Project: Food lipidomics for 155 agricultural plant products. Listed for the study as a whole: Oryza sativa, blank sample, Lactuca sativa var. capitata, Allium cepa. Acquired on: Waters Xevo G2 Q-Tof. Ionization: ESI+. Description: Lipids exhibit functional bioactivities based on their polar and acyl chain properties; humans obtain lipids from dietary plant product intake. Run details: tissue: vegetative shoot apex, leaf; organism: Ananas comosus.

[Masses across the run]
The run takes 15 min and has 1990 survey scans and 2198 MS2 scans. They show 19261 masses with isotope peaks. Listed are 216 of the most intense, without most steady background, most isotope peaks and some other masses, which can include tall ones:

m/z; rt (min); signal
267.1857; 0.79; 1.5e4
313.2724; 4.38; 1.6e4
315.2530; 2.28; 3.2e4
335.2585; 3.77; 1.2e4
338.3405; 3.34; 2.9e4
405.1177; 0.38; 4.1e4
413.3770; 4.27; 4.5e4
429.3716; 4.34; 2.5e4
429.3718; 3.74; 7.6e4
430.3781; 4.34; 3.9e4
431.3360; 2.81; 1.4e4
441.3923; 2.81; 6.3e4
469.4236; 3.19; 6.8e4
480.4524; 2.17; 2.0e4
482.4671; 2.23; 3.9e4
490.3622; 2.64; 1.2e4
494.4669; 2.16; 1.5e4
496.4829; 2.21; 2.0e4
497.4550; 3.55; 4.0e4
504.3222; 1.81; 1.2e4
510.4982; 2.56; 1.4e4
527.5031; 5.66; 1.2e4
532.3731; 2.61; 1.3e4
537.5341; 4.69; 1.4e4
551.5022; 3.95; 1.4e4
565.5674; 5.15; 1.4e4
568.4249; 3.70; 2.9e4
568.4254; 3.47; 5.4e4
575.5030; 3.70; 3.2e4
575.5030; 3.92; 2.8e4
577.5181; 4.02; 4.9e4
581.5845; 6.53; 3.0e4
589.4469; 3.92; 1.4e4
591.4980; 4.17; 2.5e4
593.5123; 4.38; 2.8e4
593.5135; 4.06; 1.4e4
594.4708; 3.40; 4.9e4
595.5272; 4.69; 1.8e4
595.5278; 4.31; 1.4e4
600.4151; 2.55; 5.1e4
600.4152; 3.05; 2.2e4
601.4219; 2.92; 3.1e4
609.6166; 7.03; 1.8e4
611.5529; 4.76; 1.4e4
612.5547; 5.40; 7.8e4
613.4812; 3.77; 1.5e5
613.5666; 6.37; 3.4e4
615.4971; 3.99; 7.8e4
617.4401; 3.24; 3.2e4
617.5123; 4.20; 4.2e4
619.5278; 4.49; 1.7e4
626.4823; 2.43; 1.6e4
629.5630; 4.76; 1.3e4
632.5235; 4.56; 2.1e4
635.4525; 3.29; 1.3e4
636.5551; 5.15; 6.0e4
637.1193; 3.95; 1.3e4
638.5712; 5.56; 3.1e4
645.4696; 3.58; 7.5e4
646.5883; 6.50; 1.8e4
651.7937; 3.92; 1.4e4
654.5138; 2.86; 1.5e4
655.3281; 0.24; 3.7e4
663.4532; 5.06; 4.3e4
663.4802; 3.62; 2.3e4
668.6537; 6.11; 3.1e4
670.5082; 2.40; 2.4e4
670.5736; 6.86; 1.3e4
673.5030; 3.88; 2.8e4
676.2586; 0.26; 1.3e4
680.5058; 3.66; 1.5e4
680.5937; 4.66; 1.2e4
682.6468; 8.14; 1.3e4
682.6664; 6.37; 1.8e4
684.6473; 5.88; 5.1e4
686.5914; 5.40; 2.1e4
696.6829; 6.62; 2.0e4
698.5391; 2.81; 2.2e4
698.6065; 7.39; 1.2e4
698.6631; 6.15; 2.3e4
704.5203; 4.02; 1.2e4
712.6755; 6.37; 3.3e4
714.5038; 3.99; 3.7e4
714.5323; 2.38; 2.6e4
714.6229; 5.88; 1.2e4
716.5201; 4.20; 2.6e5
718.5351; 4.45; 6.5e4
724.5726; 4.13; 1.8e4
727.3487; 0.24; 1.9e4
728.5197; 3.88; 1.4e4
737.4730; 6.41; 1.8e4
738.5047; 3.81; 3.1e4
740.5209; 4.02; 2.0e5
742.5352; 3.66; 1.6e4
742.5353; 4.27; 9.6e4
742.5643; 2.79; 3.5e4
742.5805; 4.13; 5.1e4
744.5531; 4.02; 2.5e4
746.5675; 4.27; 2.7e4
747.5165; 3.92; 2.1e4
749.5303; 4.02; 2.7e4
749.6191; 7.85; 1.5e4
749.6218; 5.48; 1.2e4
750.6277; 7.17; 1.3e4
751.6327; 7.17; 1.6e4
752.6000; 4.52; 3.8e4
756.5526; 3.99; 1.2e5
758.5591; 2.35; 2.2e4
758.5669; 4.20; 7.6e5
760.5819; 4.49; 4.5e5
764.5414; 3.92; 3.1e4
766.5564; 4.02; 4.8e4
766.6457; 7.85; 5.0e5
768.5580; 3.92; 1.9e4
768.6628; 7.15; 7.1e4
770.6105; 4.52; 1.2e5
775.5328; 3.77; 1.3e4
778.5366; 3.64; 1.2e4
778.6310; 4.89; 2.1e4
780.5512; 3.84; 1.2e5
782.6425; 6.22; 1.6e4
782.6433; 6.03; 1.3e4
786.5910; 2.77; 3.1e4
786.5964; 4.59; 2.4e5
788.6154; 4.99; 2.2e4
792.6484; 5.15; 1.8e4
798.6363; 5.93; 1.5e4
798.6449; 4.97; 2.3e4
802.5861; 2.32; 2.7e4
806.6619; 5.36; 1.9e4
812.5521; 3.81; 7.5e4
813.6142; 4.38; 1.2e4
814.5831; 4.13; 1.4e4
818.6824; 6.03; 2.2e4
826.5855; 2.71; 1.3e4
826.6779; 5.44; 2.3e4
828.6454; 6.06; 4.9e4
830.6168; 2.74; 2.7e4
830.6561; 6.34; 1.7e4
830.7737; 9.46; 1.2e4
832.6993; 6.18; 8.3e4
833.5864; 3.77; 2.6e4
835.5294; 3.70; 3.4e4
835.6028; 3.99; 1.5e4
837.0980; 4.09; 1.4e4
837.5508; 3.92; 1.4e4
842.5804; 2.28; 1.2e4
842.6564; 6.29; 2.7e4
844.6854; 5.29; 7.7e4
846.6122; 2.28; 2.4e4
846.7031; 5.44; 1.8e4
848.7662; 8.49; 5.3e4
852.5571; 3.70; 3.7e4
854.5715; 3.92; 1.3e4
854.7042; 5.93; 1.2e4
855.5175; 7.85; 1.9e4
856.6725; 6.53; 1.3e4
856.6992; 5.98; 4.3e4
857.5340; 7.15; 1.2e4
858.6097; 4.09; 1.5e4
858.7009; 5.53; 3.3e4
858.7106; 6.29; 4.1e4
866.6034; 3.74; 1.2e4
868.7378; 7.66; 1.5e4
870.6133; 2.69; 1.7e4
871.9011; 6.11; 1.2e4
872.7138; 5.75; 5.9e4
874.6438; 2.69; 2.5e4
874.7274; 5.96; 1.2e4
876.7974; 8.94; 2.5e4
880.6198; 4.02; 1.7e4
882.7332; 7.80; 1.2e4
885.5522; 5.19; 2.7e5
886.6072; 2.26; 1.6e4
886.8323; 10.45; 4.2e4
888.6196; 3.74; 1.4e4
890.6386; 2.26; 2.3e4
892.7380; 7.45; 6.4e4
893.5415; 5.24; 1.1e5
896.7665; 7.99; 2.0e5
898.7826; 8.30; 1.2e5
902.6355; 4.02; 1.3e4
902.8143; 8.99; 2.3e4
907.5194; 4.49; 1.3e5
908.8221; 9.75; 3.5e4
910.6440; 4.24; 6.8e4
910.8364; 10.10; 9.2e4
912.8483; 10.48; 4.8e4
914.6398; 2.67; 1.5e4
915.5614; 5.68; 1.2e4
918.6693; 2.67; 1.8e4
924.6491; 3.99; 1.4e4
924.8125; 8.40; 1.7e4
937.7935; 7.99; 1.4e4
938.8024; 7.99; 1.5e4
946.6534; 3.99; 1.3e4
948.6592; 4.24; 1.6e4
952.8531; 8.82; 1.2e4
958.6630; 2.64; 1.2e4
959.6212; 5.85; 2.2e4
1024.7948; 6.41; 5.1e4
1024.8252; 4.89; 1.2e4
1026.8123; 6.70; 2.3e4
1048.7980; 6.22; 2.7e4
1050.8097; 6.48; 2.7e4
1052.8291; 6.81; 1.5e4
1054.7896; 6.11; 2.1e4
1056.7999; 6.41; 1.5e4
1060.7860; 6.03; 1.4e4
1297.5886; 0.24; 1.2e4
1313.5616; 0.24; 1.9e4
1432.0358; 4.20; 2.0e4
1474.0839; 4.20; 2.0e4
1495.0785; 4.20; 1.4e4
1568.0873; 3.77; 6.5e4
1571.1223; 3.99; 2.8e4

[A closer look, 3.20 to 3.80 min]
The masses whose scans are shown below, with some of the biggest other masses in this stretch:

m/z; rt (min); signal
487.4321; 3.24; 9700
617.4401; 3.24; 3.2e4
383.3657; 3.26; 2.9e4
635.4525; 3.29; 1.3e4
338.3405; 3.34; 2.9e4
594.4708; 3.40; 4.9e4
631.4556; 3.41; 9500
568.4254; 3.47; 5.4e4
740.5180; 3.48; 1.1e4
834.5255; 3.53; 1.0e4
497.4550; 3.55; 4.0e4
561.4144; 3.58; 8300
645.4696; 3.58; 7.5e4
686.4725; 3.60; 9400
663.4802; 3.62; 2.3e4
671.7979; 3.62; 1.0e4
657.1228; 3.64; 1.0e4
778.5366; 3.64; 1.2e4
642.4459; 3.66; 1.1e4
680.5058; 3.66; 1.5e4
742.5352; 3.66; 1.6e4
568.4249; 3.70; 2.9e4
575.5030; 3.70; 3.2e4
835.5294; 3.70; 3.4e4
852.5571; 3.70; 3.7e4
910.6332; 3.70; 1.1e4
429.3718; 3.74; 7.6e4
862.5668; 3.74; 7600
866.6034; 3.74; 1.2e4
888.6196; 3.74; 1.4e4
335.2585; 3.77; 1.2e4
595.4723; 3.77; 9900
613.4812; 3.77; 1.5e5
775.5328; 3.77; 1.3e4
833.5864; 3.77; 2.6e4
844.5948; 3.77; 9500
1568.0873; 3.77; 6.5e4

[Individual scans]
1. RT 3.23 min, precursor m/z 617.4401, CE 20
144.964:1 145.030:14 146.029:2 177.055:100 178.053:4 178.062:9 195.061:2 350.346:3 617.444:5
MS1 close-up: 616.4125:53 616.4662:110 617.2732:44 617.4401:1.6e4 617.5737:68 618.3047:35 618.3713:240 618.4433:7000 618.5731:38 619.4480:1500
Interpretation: [M+H]+ of C37H60O7; a weak lead is COc1cc(C=CC(=O)OCC2COC(=O)CCCCCCCCCCCCCCCCCCCCCCCO2)ccc1O or something close to it. Confidence 0.51.
Possible structures (probability): COc1cc(C=CC(=O)OCC2COC(=O)CCCCCCCCCCCCCCCCCCCCCCCO2)ccc1O as [M+H]+, p=0.32; COc1cc(C=CC(=O)OCCCCCCCCCCCCCCCCCCCCCCCC(=O)OCC(O)CO)ccc1O as [M+H-H2O]+, p=0.09; something else, p=0.59
Fragment ions: 177.055 C10H9O3+; 617.444 C37H61O7+ (precursor)

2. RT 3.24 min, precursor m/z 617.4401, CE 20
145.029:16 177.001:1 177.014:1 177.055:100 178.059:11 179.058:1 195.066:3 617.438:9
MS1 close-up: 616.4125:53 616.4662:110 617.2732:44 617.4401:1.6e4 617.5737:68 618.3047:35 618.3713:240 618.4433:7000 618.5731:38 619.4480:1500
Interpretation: [M+H]+ of C37H60O7; a weak lead is COc1cc(C=CC(=O)OCC2COC(=O)CCCCCCCCCCCCCCCCCCCCCCCO2)ccc1O or something close to it. Confidence 0.51.
Possible structures (probability): COc1cc(C=CC(=O)OCC2COC(=O)CCCCCCCCCCCCCCCCCCCCCCCO2)ccc1O as [M+H]+, p=0.32; COc1cc(C=CC(=O)OCCCCCCCCCCCCCCCCCCCCCCCC(=O)OCC(O)CO)ccc1O as [M+H-H2O]+, p=0.09; something else, p=0.59
Fragment ions: 145.029 C9H5O2+; 177.055 C10H9O3+; 617.438 C37H61O7+ (precursor)

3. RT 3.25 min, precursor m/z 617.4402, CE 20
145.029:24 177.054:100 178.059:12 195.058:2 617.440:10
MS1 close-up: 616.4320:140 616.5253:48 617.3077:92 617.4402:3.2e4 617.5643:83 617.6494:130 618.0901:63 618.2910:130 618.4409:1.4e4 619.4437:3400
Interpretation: [M+H]+ of C37H60O7; a weak lead is COc1cc(C=CC(=O)OCC2COC(=O)CCCCCCCCCCCCCCCCCCCCCCCO2)ccc1O or something close to it. Confidence 0.51.
Possible structures (probability): COc1cc(C=CC(=O)OCC2COC(=O)CCCCCCCCCCCCCCCCCCCCCCCO2)ccc1O as [M+H]+, p=0.32; COc1cc(C=CC(=O)OCCCCCCCCCCCCCCCCCCCCCCCC(=O)OCC(O)CO)ccc1O as [M+H-H2O]+, p=0.09; something else, p=0.59
Fragment ions: 145.029 C9H5O2+; 177.054 C10H9O3+; 617.440 C37H61O7+ (precursor)

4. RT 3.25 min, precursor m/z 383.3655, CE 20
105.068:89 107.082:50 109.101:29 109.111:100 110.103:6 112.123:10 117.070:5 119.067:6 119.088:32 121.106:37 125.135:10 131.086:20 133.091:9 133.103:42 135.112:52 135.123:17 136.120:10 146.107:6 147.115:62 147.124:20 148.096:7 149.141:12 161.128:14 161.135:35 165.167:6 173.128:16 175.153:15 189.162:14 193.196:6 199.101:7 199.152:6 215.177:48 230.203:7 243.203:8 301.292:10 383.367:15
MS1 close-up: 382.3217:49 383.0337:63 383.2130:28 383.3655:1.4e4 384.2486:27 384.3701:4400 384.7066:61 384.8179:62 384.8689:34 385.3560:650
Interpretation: Tentative composition C28H47+. A better scan would help confirm this. Some main peaks are unassigned, so the spectrum may be mixed.

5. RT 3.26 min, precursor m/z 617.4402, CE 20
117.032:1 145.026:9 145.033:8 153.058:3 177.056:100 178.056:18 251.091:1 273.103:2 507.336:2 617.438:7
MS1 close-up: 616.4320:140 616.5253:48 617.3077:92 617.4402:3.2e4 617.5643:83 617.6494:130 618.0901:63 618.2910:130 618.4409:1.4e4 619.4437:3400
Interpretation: Ion C37H61O7+, likely [M+H-H2O]+ of C37H62O8; structure open. This ion alone may not settle the call. Confidence 0.78.
Fragment ions: 177.056 C10H9O3+; 617.438 C37H61O7+ (precursor)

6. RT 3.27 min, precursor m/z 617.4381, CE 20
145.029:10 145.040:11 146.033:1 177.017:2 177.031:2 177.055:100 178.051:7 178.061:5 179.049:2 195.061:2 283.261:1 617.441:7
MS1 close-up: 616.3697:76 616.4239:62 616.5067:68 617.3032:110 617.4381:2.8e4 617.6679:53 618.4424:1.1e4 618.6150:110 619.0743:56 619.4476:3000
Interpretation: [M+H]+ of C37H60O7; a weak lead is COc1cc(C=CC(=O)OCC2COC(=O)CCCCCCCCCCCCCCCCCCCCCCCO2)ccc1O or something close to it. Confidence 0.50.
Possible structures (probability): COc1cc(C=CC(=O)OCC2COC(=O)CCCCCCCCCCCCCCCCCCCCCCCO2)ccc1O as [M+H]+, p=0.32; COc1cc(C=CC(=O)OCCCCCCCCCCCCCCCCCCCCCCCC(=O)OCC(O)CO)ccc1O as [M+H-H2O]+, p=0.09; something else, p=0.59
Fragment ions: 145.029 C9H5O2+; 177.055 C10H9O3+; 617.441 C37H61O7+ (precursor)

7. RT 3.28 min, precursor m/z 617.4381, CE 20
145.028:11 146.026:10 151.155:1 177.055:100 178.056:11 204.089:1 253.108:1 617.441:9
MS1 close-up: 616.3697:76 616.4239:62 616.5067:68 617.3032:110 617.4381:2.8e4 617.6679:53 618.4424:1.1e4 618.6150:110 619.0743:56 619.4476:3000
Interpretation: [M+H]+ of C37H60O7; a weak lead is COc1cc(C=CC(=O)OCC2COC(=O)CCCCCCCCCCCCCCCCCCCCCCCO2)ccc1O or something close to it. Confidence 0.51.
Possible structures (probability): COc1cc(C=CC(=O)OCC2COC(=O)CCCCCCCCCCCCCCCCCCCCCCCO2)ccc1O as [M+H]+, p=0.32; COc1cc(C=CC(=O)OCCCCCCCCCCCCCCCCCCCCCCCC(=O)OCC(O)CO)ccc1O as [M+H-H2O]+, p=0.09; something else, p=0.59
Fragment ions: 145.028 C9H5O2+; 177.055 C10H9O3+; 617.441 C37H61O7+ (precursor)

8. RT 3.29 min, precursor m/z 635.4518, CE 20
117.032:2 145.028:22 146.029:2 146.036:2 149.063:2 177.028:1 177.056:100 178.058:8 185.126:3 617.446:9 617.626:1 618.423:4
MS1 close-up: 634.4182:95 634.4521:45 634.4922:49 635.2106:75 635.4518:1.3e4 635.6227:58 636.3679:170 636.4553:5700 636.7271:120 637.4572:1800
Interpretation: [M+H]+ of C37H62O8; a weak lead is COc1cc(C=CC(=O)OCCCCCCCCCCCCCCCCCCCCCCCC(=O)OCC(O)CO)ccc1O or something close to it. Confidence 0.52. Likely class: Cinnamic acids and derivatives.
Possible structures for C37H62O8 [M+H]+ (probability): COc1cc(C=CC(=O)OCCCCCCCCCCCCCCCCCCCCCCCC(=O)OCC(O)CO)ccc1O, p=0.24; COc1cc(C=CC(=O)OCC(O)COC(=O)CCCCCCCCCCCCCCCCCCCCCCCO)ccc1O (in silico), p=0.03; something else, p=0.73
Fragment ions: 145.028 C9H5O2+; 177.056 C10H9O3+

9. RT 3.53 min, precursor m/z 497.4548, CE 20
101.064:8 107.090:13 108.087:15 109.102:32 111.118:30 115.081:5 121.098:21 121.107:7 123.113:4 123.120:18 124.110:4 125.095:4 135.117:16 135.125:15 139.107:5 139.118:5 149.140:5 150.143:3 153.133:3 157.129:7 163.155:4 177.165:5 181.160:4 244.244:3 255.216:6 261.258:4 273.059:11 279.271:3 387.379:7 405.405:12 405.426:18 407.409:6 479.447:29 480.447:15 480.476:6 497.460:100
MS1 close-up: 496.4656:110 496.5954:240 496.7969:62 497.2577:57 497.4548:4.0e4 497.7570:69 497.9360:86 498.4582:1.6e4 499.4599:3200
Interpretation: Tentative composition C31H61O4+.

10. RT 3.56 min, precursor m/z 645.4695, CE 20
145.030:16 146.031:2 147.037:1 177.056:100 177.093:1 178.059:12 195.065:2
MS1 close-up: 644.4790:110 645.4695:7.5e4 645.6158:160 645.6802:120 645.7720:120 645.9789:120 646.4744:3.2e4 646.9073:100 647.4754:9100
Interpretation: Tentative composition C39H65O7+. Confidence 0.87.
Fragment ions: 177.056 C10H9O3+

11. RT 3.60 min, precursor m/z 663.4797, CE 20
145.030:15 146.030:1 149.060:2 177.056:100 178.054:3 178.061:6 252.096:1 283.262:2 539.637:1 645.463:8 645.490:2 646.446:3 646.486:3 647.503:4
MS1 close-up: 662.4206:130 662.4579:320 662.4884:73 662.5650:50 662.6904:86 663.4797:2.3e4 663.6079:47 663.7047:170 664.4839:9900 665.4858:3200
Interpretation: Tentative composition C39H67O8+. This ion alone may not settle the call.

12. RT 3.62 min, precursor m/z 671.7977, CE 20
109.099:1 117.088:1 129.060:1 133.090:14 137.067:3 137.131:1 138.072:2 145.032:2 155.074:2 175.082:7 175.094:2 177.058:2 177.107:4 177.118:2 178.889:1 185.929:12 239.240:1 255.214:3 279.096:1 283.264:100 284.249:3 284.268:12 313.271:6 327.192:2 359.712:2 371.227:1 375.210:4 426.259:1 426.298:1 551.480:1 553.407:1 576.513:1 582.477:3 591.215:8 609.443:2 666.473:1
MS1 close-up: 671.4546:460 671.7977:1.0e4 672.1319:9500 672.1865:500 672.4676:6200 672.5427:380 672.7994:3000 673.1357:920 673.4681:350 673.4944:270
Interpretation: Reads as multiply charged ion. This ion alone may not settle the call. Confidence 0.90. The spectrum may be mixed.

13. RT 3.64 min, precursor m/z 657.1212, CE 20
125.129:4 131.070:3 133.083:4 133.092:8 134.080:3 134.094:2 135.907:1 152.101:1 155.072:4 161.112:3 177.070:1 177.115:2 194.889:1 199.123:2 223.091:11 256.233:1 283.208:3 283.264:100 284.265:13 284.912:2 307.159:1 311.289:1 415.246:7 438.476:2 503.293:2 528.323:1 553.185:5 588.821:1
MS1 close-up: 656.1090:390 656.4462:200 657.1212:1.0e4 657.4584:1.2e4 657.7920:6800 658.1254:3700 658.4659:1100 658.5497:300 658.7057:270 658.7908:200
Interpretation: Reads as multiply charged ion. This ion alone may not settle the call. Confidence 0.90. The spectrum may be mixed.

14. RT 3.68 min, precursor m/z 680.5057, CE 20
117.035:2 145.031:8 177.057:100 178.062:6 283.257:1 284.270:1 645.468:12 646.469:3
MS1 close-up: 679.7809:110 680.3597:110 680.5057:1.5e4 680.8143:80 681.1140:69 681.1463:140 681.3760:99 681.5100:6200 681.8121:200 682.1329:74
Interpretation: Tentative composition C39H70NO8+. Confidence 0.67.
Fragment ions: 177.057 C13H7N+•

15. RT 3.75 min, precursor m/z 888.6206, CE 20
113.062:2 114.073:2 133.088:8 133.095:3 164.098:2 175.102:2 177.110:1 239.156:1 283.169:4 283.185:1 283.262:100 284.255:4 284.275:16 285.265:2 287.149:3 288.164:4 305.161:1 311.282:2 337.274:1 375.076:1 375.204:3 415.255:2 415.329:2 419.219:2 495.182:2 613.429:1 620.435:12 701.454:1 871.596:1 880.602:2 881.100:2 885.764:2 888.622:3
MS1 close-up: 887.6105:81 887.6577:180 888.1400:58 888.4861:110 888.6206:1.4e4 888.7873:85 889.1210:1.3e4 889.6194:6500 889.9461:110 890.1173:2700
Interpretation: Reads as multiply charged ion. This ion alone may not settle the call. Confidence 0.90.

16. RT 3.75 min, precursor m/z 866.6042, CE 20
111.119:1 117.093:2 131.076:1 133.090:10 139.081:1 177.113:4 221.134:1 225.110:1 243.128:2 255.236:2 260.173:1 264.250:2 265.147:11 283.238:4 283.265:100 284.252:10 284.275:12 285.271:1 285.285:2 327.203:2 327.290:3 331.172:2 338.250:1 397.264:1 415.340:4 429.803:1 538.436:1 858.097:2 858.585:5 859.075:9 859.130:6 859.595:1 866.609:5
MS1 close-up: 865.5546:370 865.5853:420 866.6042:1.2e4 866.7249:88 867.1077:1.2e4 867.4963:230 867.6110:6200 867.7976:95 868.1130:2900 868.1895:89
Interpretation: Reads as multiply charged ion. This ion alone may not settle the call. Confidence 0.90. The spectrum may be mixed.

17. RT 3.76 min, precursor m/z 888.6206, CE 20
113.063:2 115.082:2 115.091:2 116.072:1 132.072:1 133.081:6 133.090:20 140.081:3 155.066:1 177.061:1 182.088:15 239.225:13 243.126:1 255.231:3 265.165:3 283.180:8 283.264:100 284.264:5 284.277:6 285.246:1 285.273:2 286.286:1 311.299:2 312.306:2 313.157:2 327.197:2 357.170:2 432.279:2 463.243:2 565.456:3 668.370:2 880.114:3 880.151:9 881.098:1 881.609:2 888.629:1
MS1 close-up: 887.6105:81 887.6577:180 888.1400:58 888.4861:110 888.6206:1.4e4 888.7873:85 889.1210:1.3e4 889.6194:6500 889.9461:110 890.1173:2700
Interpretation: Reads as multiply charged ion. This ion alone may not settle the call. Confidence 0.90.

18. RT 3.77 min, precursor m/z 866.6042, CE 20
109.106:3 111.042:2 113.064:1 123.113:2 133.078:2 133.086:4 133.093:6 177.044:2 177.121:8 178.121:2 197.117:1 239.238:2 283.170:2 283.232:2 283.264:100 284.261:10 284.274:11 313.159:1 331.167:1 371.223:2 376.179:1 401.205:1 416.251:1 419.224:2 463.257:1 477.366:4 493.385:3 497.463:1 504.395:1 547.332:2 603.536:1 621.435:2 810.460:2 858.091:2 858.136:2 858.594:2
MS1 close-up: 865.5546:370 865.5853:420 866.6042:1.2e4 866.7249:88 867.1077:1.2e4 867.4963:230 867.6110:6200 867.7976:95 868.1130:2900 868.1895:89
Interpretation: Reads as multiply charged ion. This ion alone may not settle the call. Confidence 0.90. The spectrum may be mixed.

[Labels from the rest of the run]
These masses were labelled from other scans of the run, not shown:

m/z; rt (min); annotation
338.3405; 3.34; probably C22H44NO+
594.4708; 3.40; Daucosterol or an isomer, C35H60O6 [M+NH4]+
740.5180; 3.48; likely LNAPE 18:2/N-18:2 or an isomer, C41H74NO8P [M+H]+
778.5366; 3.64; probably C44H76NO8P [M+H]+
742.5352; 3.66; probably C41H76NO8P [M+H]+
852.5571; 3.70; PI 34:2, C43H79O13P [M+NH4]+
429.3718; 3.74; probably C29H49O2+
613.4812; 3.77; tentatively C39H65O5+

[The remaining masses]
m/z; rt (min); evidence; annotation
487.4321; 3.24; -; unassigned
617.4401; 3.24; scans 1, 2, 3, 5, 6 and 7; tentatively COc1cc(C=CC(=O)OCC2COC(=O)CCCCCCCCCCCCCCCCCCCCCCCO2)ccc1O or an isomer, C37H60O7 [M+H]+
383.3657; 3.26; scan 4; tentatively C28H47+ (the spectrum may be mixed)
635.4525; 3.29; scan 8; tentatively COc1cc(C=CC(=O)OCCCCCCCCCCCCCCCCCCCCCCCC(=O)OCC(O)CO)ccc1O or an isomer, C37H62O8 [M+H]+
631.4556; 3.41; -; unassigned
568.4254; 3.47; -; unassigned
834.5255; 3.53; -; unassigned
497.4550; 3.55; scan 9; tentatively C31H61O4+
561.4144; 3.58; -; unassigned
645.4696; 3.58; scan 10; tentatively C39H65O7+
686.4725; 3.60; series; probably an ethoxylated polymer, one of a series with steps of C2H4O
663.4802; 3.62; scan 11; tentatively C39H67O8+
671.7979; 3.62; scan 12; probably a multiply charged ion, in a PEG-type series, so probably a contaminant
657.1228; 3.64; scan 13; probably a multiply charged ion, in a PEG-type series, so probably a contaminant
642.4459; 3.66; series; probably an ethoxylated polymer, one of a series with steps of C2H4O
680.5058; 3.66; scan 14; tentatively C39H70NO8+
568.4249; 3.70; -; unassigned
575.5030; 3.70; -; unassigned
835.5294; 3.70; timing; probably [M+H]+ of the molecule that gives 852.5571 (PI 34:2)
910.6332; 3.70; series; probably an ethoxylated polymer, one of a series with steps of C2H4O
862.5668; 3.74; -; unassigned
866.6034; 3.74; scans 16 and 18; probably a multiply charged ion, in a PEG-type series, so probably a contaminant
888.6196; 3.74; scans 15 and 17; probably a multiply charged ion, in a PEG-type series, so probably a contaminant
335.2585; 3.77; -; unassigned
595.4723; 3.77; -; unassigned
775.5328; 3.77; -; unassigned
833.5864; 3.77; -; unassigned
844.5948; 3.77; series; probably an ethoxylated polymer, one of a series with steps of C2H4O
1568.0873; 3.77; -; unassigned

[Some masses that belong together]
- At 3.70 min, 2 masses probably come from one molecule, PI 34:2 (C43H79O13P): 852.5571 [M+NH4]+ and 835.5294 [M+H]+.